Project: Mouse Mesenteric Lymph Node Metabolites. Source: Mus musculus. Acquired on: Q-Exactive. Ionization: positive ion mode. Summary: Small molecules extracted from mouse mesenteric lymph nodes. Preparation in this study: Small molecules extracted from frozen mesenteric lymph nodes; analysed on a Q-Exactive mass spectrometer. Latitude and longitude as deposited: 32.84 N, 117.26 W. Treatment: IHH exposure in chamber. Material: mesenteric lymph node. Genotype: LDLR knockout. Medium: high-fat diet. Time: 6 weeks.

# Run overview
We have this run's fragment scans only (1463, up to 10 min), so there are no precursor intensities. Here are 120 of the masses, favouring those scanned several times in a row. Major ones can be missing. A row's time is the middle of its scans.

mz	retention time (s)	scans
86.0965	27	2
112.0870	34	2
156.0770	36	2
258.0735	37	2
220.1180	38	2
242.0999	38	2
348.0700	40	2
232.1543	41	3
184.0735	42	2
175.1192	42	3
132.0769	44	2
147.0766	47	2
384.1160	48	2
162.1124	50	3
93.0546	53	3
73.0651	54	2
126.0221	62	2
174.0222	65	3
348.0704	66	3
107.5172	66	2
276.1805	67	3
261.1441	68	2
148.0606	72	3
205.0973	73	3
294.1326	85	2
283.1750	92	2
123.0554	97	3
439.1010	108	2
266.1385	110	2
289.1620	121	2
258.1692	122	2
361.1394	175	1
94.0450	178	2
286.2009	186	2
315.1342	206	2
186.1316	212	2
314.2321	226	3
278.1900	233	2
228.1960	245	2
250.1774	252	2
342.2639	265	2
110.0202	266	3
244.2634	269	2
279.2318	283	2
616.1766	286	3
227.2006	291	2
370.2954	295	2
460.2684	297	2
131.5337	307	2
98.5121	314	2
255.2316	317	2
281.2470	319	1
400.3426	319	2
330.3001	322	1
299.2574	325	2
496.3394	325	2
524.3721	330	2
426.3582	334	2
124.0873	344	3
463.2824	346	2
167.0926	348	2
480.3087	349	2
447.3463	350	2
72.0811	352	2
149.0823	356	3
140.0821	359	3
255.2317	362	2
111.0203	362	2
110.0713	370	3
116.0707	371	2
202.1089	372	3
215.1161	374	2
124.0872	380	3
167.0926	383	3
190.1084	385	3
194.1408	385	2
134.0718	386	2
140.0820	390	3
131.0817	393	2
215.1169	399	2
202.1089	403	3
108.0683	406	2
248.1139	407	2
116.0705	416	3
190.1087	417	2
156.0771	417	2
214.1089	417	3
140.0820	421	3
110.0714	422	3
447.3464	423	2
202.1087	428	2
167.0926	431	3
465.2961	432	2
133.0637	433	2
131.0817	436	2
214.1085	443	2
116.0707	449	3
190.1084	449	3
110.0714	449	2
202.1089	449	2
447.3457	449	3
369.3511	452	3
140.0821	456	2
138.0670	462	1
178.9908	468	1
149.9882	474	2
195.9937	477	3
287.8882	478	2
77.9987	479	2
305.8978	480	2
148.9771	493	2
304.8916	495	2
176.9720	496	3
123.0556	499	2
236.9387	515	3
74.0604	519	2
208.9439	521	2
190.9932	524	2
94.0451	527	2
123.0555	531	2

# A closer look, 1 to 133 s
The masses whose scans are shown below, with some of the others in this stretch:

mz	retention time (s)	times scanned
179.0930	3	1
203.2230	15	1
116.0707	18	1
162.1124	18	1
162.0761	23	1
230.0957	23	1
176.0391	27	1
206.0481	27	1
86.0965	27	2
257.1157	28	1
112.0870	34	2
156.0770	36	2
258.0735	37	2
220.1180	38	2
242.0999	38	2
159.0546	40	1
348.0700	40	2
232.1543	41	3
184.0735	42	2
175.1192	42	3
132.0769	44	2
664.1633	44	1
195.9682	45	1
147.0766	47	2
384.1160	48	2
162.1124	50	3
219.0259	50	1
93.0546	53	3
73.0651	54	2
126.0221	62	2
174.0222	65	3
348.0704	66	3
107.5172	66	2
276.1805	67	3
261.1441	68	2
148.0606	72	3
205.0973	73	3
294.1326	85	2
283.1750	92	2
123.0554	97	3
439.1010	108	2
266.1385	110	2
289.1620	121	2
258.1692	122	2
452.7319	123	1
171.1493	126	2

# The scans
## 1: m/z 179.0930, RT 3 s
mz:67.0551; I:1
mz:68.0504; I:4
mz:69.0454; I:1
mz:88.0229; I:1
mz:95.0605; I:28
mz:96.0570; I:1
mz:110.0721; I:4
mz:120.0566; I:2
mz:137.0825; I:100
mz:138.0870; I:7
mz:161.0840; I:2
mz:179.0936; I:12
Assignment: Ion formula C8H11N4O+; adduct and structure open.
Peak assignments: 179.0936: C8H11N4O+ precursor; 137.0825: C6H9N4+ (C2H2O lost); 95.0605: C5H7N2+ (C3H4N2O lost); 68.0504: C4H6N+ (C4H5N3O lost)

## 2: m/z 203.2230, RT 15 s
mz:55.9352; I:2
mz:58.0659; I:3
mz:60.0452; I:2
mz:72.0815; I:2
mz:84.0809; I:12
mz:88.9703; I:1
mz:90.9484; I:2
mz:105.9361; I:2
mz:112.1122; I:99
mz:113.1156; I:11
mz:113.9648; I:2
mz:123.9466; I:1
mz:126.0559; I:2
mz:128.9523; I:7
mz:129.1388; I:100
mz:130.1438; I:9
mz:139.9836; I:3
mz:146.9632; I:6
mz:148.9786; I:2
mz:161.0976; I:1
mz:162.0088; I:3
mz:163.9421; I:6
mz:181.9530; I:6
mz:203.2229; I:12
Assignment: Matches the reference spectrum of Spermine. Formula C10H26N4, ion [M+H]+, structure NCCCNCCCCNCCCN.
Peak assignments: 203.2229: C10H27N4+ precursor; 129.1388: C7H17N2+ (C3H10N2 lost); 84.0809: C5H10N+; 72.0815: C4H10N+ (C6H17N3 lost); 58.0659: C3H8N+ (C7H19N3 lost)

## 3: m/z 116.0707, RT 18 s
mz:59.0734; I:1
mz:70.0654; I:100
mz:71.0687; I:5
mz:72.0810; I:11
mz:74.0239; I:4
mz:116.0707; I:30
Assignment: Ion formula C5H10NO2+; adduct and structure open. Likely class: Carboxylic acids and derivatives. Possibly formed in the source.
Peak assignments: 116.0707: C5H10NO2+ precursor; 74.0239: C2H4NO2+ (C3H6 lost); 72.0810: C4H10N+ (CO2 lost); 70.0654: C4H8N+ (CH2O2 lost)

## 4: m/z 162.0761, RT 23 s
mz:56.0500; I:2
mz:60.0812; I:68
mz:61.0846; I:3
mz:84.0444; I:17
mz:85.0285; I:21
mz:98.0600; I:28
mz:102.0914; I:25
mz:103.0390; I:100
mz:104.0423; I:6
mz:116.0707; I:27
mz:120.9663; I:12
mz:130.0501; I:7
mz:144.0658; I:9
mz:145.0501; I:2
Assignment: Ion formula C6H12NO4+; adduct and structure open. Likely class: Carboxylic acids and derivatives.
Peak assignments: 144.0658: C6H10NO3+ (H2O lost); 130.0501: C5H8NO3+ (CH4O lost); 116.0707: C5H10NO2+ (CH2O2 lost); 103.0390: C4H7O3+ (C2H5NO lost); 98.0600: C5H8NO+ (CH2O2 + H2O lost); 85.0285: C4H5O2+ (C2H7NO2 lost); 84.0444: C4H6NO+ (C2H6O3 lost); 60.0812: C3H10N+ (C3H2O4 lost)

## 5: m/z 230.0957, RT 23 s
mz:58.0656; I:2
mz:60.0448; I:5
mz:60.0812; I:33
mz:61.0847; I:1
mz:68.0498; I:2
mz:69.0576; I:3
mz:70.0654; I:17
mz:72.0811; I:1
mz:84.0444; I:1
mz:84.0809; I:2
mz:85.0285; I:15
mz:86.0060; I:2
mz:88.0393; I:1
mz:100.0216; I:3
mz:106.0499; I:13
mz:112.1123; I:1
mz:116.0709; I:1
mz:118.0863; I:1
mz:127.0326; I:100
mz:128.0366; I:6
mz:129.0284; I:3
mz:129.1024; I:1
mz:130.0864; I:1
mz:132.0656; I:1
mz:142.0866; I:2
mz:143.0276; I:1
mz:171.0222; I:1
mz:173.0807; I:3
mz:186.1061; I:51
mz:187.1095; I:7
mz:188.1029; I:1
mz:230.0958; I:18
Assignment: Formula C9H15N3O2S, ion [M+H]+. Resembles Ergothioneine (C[N+](C)(C)C(Cc1c[nH]c(=S)[nH]1)C(=O)[O-]) but not peak for peak; possibly an isomer.
Peak assignments: 230.0958: C9H16N3O2S+ precursor; 186.1061: C8H16N3S+ (CO2 lost); 171.0222: C6H7N2O2S+ (C3H9N lost); 143.0276: C5H7N2OS+ (C4H9NO lost); 127.0326: C5H7N2S+ (C4H9NO2 lost); 100.0216: C4H6NS+ (C5H10N2O2 lost); 86.0060: C3H4NS+ (C6H12N2O2 lost); 68.0498: C4H6N+ (C5H10N2O2S lost); 60.0812: C3H10N+ (C6H6N2O2S lost)

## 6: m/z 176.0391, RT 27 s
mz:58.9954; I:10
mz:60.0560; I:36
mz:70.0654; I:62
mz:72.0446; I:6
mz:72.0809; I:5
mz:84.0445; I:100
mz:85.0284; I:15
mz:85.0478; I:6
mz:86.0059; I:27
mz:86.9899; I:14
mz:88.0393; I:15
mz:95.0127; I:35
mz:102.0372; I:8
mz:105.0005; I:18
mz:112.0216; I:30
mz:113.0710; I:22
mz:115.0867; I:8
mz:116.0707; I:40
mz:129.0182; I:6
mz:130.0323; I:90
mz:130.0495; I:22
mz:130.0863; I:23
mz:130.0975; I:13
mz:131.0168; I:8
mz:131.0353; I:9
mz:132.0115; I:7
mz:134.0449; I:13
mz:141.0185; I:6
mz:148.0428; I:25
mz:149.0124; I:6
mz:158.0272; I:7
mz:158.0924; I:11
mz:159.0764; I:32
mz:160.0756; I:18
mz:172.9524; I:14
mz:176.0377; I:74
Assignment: Ion formula C6H10NO3S+; adduct and structure open. Likely class: Carboxylic acids and derivatives.
Structure candidates, most likely first: 2-acetyl-1,3-thiazolidine-4-carboxylic acid, CC(=O)C1NC(C(=O)O)CS1 as [M+H]+, p=0.13; Lactoylcysteine, CC(O)C(=O)NC(CS)C(=O)O as [M+H-H2O]+, p=0.03; not listed, p=0.84
Peak assignments: 176.0377: C6H10NO3S+ precursor; 158.0272: C6H8NO2S+ (H2O lost); 148.0428: C5H10NO2S+ (CO lost); 132.0115: C4H6NO2S+ (C2H4O lost); 131.0168: C5H7O2S+ (CH3NO lost); 130.0495: C5H8NO3+ (CH2S lost); 130.0323: C5H8NOS+ (CH2O2 lost); 116.0707: C5H10NO2+ (COS lost); 112.0216: C5H6NS+ (CH2O2 + H2O lost); 105.0005: C3H5O2S+ (C3H5NO lost); 102.0372: C4H8NS+ (C2H2O3 lost); 95.0127: C5H3O2+; 88.0393: C3H6NO2+ (C3H4OS lost); 86.9899: C3H3OS+ (C3H7NO2 lost); 86.0059: C3H4NS+ (C3H6O3 lost); 85.0284: C4H5O2+ (C2H5NOS lost); 84.0445: C4H6NO+ (C2H4O2S lost); 72.0809: C4H10N+ (C2O3S lost); 72.0446: C3H6NO+ (C3H4O2S lost); 70.0654: C4H8N+ (C2H2O3S lost); 58.9954: C2H3S+ (C4H7NO3 lost)

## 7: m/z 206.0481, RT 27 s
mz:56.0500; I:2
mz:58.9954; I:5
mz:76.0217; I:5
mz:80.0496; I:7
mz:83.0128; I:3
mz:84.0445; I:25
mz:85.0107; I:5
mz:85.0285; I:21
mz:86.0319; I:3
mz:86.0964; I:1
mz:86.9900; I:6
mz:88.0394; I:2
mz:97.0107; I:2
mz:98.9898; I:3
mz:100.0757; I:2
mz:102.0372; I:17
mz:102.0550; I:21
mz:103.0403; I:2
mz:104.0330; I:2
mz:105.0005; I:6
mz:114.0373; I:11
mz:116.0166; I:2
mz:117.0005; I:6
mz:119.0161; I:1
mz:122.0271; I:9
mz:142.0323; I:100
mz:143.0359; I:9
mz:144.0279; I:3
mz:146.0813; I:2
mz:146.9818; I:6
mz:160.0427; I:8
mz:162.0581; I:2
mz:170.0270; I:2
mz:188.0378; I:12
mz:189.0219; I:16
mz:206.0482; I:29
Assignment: Likely formula C7H11NO4S ([M+H]+, ion C7H12NO4S+).
Structure candidates for C7H11NO4S [M+H]+, most likely first: 4-[[(1R)-1-carboxy-2-sulfanylethyl]amino]but-2-enoic acid, O=C(O)C=CCNC(CS)C(=O)O, p=0.17; O=C(O)CCC1NC(C(=O)O)CS1 (in silico), p=0.13; 4-[(2R)-2-amino-2-carboxyethyl]sulfanylbut-2-enoic acid, NC(CSCC=CC(=O)O)C(=O)O, p=0.04; not listed, p=0.66
Peak assignments: 206.0482: C7H12NO4S+ precursor; 189.0219: C7H9O4S+ (NH3 lost); 188.0378: C7H10NO3S+ (H2O lost); 160.0427: C6H10NO2S+ (CH2O2 lost); 142.0323: C6H8NOS+ (CH2O2 + H2O lost); 122.0271: C3H8NO2S+ (C4H4O2 lost); 117.0005: C4H5O2S+ (C3H7NO2 lost); 114.0373: C5H8NS+ (C2H4O4 lost); 105.0005: C3H5O2S+ (C4H7NO2 lost); 102.0550: C4H8NO2+ (C3H4O2S lost); 102.0372: C4H8NS+ (C3H4O4 lost); 86.9900: C3H3OS+ (C4H9NO3 lost); 85.0285: C4H5O2+ (C3H7NO2S lost); 85.0107: C4H5S+ (C3H7NO4 lost); 84.0445: C4H6NO+ (C3H6O3S lost); 80.0496: C5H6N+ (C2H6O4S lost); 76.0217: C2H6NS+ (C5H6O4 lost); 58.9954: C2H3S+ (C5H9NO4 lost)

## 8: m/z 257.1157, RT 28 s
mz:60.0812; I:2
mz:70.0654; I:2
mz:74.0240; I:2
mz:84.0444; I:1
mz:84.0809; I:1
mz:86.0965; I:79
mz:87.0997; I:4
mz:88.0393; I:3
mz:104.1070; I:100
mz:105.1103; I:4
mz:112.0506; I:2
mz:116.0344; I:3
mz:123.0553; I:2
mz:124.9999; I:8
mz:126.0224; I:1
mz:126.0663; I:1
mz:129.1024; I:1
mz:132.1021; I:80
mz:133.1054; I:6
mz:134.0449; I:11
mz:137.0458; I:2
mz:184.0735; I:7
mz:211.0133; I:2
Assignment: Low-mass fragments fit 104.1070 C5H14NO+, 86.0965 C5H12N+. Possible markers: 104.1070 (choline).

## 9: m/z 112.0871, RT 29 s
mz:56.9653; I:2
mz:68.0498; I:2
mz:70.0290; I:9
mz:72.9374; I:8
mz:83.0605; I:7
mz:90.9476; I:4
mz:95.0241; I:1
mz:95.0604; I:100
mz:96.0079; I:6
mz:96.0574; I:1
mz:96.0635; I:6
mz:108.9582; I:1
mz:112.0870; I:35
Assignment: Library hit: Histamine; C5H9N3; [M+H]+; NCCc1c[nH]cn1. Class: Organic nitrogen compounds > Organonitrogen compounds.
Peak assignments: 112.0870: C5H10N3+ precursor; 95.0604: C5H7N2+ (NH3 lost); 83.0605: C4H7N2+ (CH3N lost); 68.0498: C4H6N+ (CH4N2 lost)

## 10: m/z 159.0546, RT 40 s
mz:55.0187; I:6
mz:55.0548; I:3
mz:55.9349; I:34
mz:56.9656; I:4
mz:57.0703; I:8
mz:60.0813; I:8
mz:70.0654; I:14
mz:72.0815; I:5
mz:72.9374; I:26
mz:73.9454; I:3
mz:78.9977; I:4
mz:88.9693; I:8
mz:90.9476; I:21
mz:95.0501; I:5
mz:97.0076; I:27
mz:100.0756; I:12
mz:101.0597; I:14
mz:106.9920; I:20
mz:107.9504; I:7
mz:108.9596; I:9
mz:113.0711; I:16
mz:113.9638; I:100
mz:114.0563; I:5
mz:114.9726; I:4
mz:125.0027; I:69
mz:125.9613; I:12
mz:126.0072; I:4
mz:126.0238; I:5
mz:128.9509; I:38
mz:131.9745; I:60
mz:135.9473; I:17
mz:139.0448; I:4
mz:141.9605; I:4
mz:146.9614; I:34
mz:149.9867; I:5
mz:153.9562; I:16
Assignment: Low-mass fragments fit 55.0187 C3H3O+.

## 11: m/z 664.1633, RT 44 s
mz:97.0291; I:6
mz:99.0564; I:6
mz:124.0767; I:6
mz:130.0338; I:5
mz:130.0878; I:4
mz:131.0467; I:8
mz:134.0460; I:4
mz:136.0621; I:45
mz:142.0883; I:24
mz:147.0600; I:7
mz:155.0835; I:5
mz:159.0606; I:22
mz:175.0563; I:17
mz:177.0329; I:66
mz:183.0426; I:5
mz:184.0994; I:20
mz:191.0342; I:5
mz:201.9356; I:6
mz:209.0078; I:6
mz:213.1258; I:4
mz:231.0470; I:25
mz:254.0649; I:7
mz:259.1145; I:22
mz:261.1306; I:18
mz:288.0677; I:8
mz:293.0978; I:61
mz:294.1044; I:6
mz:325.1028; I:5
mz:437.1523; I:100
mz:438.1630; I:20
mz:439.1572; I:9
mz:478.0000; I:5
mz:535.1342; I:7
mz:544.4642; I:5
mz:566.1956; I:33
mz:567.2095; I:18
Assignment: Low-mass fragments fit 124.0767 C7H10NO+, 99.0564 C4H7N2O+, 97.0291 C5H5O2+.

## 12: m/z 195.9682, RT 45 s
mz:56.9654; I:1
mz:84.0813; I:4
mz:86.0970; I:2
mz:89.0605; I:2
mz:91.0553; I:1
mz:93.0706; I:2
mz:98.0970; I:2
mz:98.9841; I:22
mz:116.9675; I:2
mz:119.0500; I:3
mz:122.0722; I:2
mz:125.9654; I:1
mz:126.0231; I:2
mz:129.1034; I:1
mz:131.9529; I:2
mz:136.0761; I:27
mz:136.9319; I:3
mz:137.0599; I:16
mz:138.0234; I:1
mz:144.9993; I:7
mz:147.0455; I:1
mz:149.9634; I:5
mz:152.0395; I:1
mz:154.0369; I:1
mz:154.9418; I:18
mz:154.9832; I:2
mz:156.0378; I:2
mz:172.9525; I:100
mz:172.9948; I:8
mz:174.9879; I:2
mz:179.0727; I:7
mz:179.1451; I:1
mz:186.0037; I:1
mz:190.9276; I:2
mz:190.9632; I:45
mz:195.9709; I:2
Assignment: Likely inorganic or metal-containing ion.

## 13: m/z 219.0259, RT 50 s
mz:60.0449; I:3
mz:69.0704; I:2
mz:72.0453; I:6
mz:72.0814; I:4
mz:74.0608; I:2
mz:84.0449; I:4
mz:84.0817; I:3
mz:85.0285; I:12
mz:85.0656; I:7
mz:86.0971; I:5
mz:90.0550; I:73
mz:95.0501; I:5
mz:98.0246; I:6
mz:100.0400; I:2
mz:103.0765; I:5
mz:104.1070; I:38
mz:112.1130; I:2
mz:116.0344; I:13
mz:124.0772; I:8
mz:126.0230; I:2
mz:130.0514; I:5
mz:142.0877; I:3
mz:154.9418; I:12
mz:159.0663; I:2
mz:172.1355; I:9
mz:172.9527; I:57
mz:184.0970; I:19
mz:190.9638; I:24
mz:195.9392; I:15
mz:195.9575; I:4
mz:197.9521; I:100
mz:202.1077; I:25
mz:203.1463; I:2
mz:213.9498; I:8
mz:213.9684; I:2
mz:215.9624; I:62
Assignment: Low-mass fragments fit 116.0344 C4H6NO3+, 95.0501 C6H7O+, 90.0550 C3H8NO2+, 85.0285 C4H5O2+.

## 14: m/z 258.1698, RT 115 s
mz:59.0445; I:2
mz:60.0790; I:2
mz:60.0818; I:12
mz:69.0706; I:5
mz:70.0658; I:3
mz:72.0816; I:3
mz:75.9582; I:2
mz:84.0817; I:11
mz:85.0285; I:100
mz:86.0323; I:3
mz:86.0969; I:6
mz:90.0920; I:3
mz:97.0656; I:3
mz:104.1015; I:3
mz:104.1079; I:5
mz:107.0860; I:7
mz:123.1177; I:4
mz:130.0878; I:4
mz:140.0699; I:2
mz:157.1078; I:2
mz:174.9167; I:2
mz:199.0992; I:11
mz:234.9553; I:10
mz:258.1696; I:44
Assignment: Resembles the [M]+ spectrum of CAR 5:0 (m/z 246.1700); the precursor differs by +C. That gives C13H24NO4+. The formula is firmer than the structure.
Peak assignments: 258.1696: C13H24NO4+ precursor; 97.0656: C6H9O+ (C7H15NO3 lost); 85.0285: C4H5O2+ (C9H19NO2 lost); 84.0817: C5H10N+ (C8H14O4 lost); 72.0816: C4H10N+ (C9H14O4 lost); 70.0658: C4H8N+ (C9H16O4 lost); 69.0706: C5H9+ (C8H15NO4 lost); 60.0818: C3H10N+ (C10H14O4 lost)

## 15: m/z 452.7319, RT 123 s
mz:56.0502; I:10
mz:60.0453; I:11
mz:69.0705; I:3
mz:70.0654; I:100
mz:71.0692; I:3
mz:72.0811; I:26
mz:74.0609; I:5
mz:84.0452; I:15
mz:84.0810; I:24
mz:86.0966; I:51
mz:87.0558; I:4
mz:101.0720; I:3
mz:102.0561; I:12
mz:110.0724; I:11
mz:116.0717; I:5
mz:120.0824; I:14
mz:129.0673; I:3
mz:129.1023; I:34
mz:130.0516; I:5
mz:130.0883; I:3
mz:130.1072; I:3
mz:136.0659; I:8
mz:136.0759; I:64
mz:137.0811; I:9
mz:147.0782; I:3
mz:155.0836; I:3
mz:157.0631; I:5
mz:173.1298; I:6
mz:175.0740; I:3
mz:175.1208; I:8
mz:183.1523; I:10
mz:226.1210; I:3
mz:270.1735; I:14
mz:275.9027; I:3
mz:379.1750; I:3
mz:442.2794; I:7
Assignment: Low-mass fragments fit 116.0717 C5H10NO2+, 102.0561 C4H8NO2+, 86.0966 C5H12N+, 84.0810 C5H10N+, 84.0452 C4H6NO+, 72.0811 C4H10N+, 70.0654 C4H8N+, 60.0453 C2H6NO+, 56.0502 C3H6N+. Possible markers: 86.0966 (leucine or isoleucine immonium), 84.0810 (lysine or pipecolate immonium), 70.0654 (proline immonium).

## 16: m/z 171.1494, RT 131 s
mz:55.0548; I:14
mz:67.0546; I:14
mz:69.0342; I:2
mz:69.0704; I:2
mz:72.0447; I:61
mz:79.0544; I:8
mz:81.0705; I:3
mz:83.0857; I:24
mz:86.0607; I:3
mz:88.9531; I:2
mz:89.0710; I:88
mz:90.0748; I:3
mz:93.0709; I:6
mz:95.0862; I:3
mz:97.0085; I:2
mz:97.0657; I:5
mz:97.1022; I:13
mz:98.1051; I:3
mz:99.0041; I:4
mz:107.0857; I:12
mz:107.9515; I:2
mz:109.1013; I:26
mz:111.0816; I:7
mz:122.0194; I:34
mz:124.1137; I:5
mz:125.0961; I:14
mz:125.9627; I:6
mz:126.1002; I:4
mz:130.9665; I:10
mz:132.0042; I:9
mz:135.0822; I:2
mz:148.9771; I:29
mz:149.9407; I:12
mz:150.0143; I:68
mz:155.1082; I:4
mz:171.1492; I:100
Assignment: [M+H]+ of C9H18N2O; best candidate, uncertain: 3-Cyclohexyl-1,1-dimethylurea, CN(C)C(=O)NC1CCCCC1.
Structure candidates for C9H18N2O [M+H]+, most likely first: 3-Cyclohexyl-1,1-dimethylurea, CN(C)C(=O)NC1CCCCC1, p=0.60; not listed, p=0.40
Peak assignments: 171.1492: C9H19N2O+ precursor; 125.0961: C8H13O+ (CH6N2 lost); 111.0816: C7H11O+ (C2H8N2 lost); 109.1013: C8H13+ (CH6N2O lost); 107.0857: C8H11+; 97.1022: C7H13+ (C2H6N2O lost); 97.0657: C6H9O+ (C3H10N2 lost); 93.0709: C7H9+; 89.0710: C3H9N2O+ (C6H10 lost); 83.0857: C6H11+ (C3H8N2O lost); 79.0544: C6H7+; 72.0447: C3H6NO+ (C6H13N lost); 67.0546: C5H7+ (C4H12N2O lost); 55.0548: C4H7+ (C5H12N2O lost)

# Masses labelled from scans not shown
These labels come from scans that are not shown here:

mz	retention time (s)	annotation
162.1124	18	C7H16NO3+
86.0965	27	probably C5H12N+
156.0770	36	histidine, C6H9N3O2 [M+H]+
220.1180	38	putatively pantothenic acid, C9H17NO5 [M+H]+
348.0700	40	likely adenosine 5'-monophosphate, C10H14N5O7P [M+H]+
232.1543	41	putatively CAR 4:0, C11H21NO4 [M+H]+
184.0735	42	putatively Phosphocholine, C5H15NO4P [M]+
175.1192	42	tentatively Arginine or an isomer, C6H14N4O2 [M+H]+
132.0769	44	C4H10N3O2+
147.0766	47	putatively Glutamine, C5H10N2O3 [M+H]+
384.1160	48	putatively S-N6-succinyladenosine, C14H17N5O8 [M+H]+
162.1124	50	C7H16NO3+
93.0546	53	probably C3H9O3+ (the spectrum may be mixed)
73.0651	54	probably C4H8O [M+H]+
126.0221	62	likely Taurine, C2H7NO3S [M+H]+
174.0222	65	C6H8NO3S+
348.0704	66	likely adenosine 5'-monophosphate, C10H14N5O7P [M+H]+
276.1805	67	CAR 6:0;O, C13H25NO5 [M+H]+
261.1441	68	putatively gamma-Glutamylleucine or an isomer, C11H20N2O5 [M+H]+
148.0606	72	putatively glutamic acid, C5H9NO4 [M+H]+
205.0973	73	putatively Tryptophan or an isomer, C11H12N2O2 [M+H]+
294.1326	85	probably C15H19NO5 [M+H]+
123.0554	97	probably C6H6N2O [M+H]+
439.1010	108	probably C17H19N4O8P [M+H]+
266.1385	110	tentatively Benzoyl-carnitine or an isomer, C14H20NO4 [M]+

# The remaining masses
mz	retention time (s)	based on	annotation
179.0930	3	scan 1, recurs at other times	C8H11N4O+ (perhaps background, or a peak's tail)
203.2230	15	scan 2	putatively Spermine, C10H26N4 [M+H]+
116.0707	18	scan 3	C5H10NO2+
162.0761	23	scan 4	C6H12NO4+
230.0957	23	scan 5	tentatively Ergothioneine or an isomer, C9H15N3O2S [M+H]+
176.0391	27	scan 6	C6H10NO3S+
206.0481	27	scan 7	probably C7H11NO4S [M+H]+
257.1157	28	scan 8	no label
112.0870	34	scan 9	putatively Histamine, C5H9N3 [M+H]+
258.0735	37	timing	probably [M+K]+ of the molecule that gives 220.1180 (putatively pantothenic acid)
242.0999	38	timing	probably [M+Na]+ of the molecule that gives 220.1180 (putatively pantothenic acid)
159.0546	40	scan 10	no label
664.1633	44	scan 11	no label
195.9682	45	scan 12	probably an inorganic or metal-containing ion
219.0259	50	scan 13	no label
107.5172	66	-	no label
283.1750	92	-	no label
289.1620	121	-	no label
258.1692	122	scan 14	C13H24NO4+
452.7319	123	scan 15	no label
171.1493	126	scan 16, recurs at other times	tentatively 3-Cyclohexyl-1,1-dimethylurea, C9H18N2O [M+H]+ (perhaps background, or a peak's tail)

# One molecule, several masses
- At 38 s, 3 masses probably come from one molecule, putatively pantothenic acid (C9H17NO5): 220.1180 [M+H]+, 242.0999 [M+Na]+ and 258.0735 [M+K]+.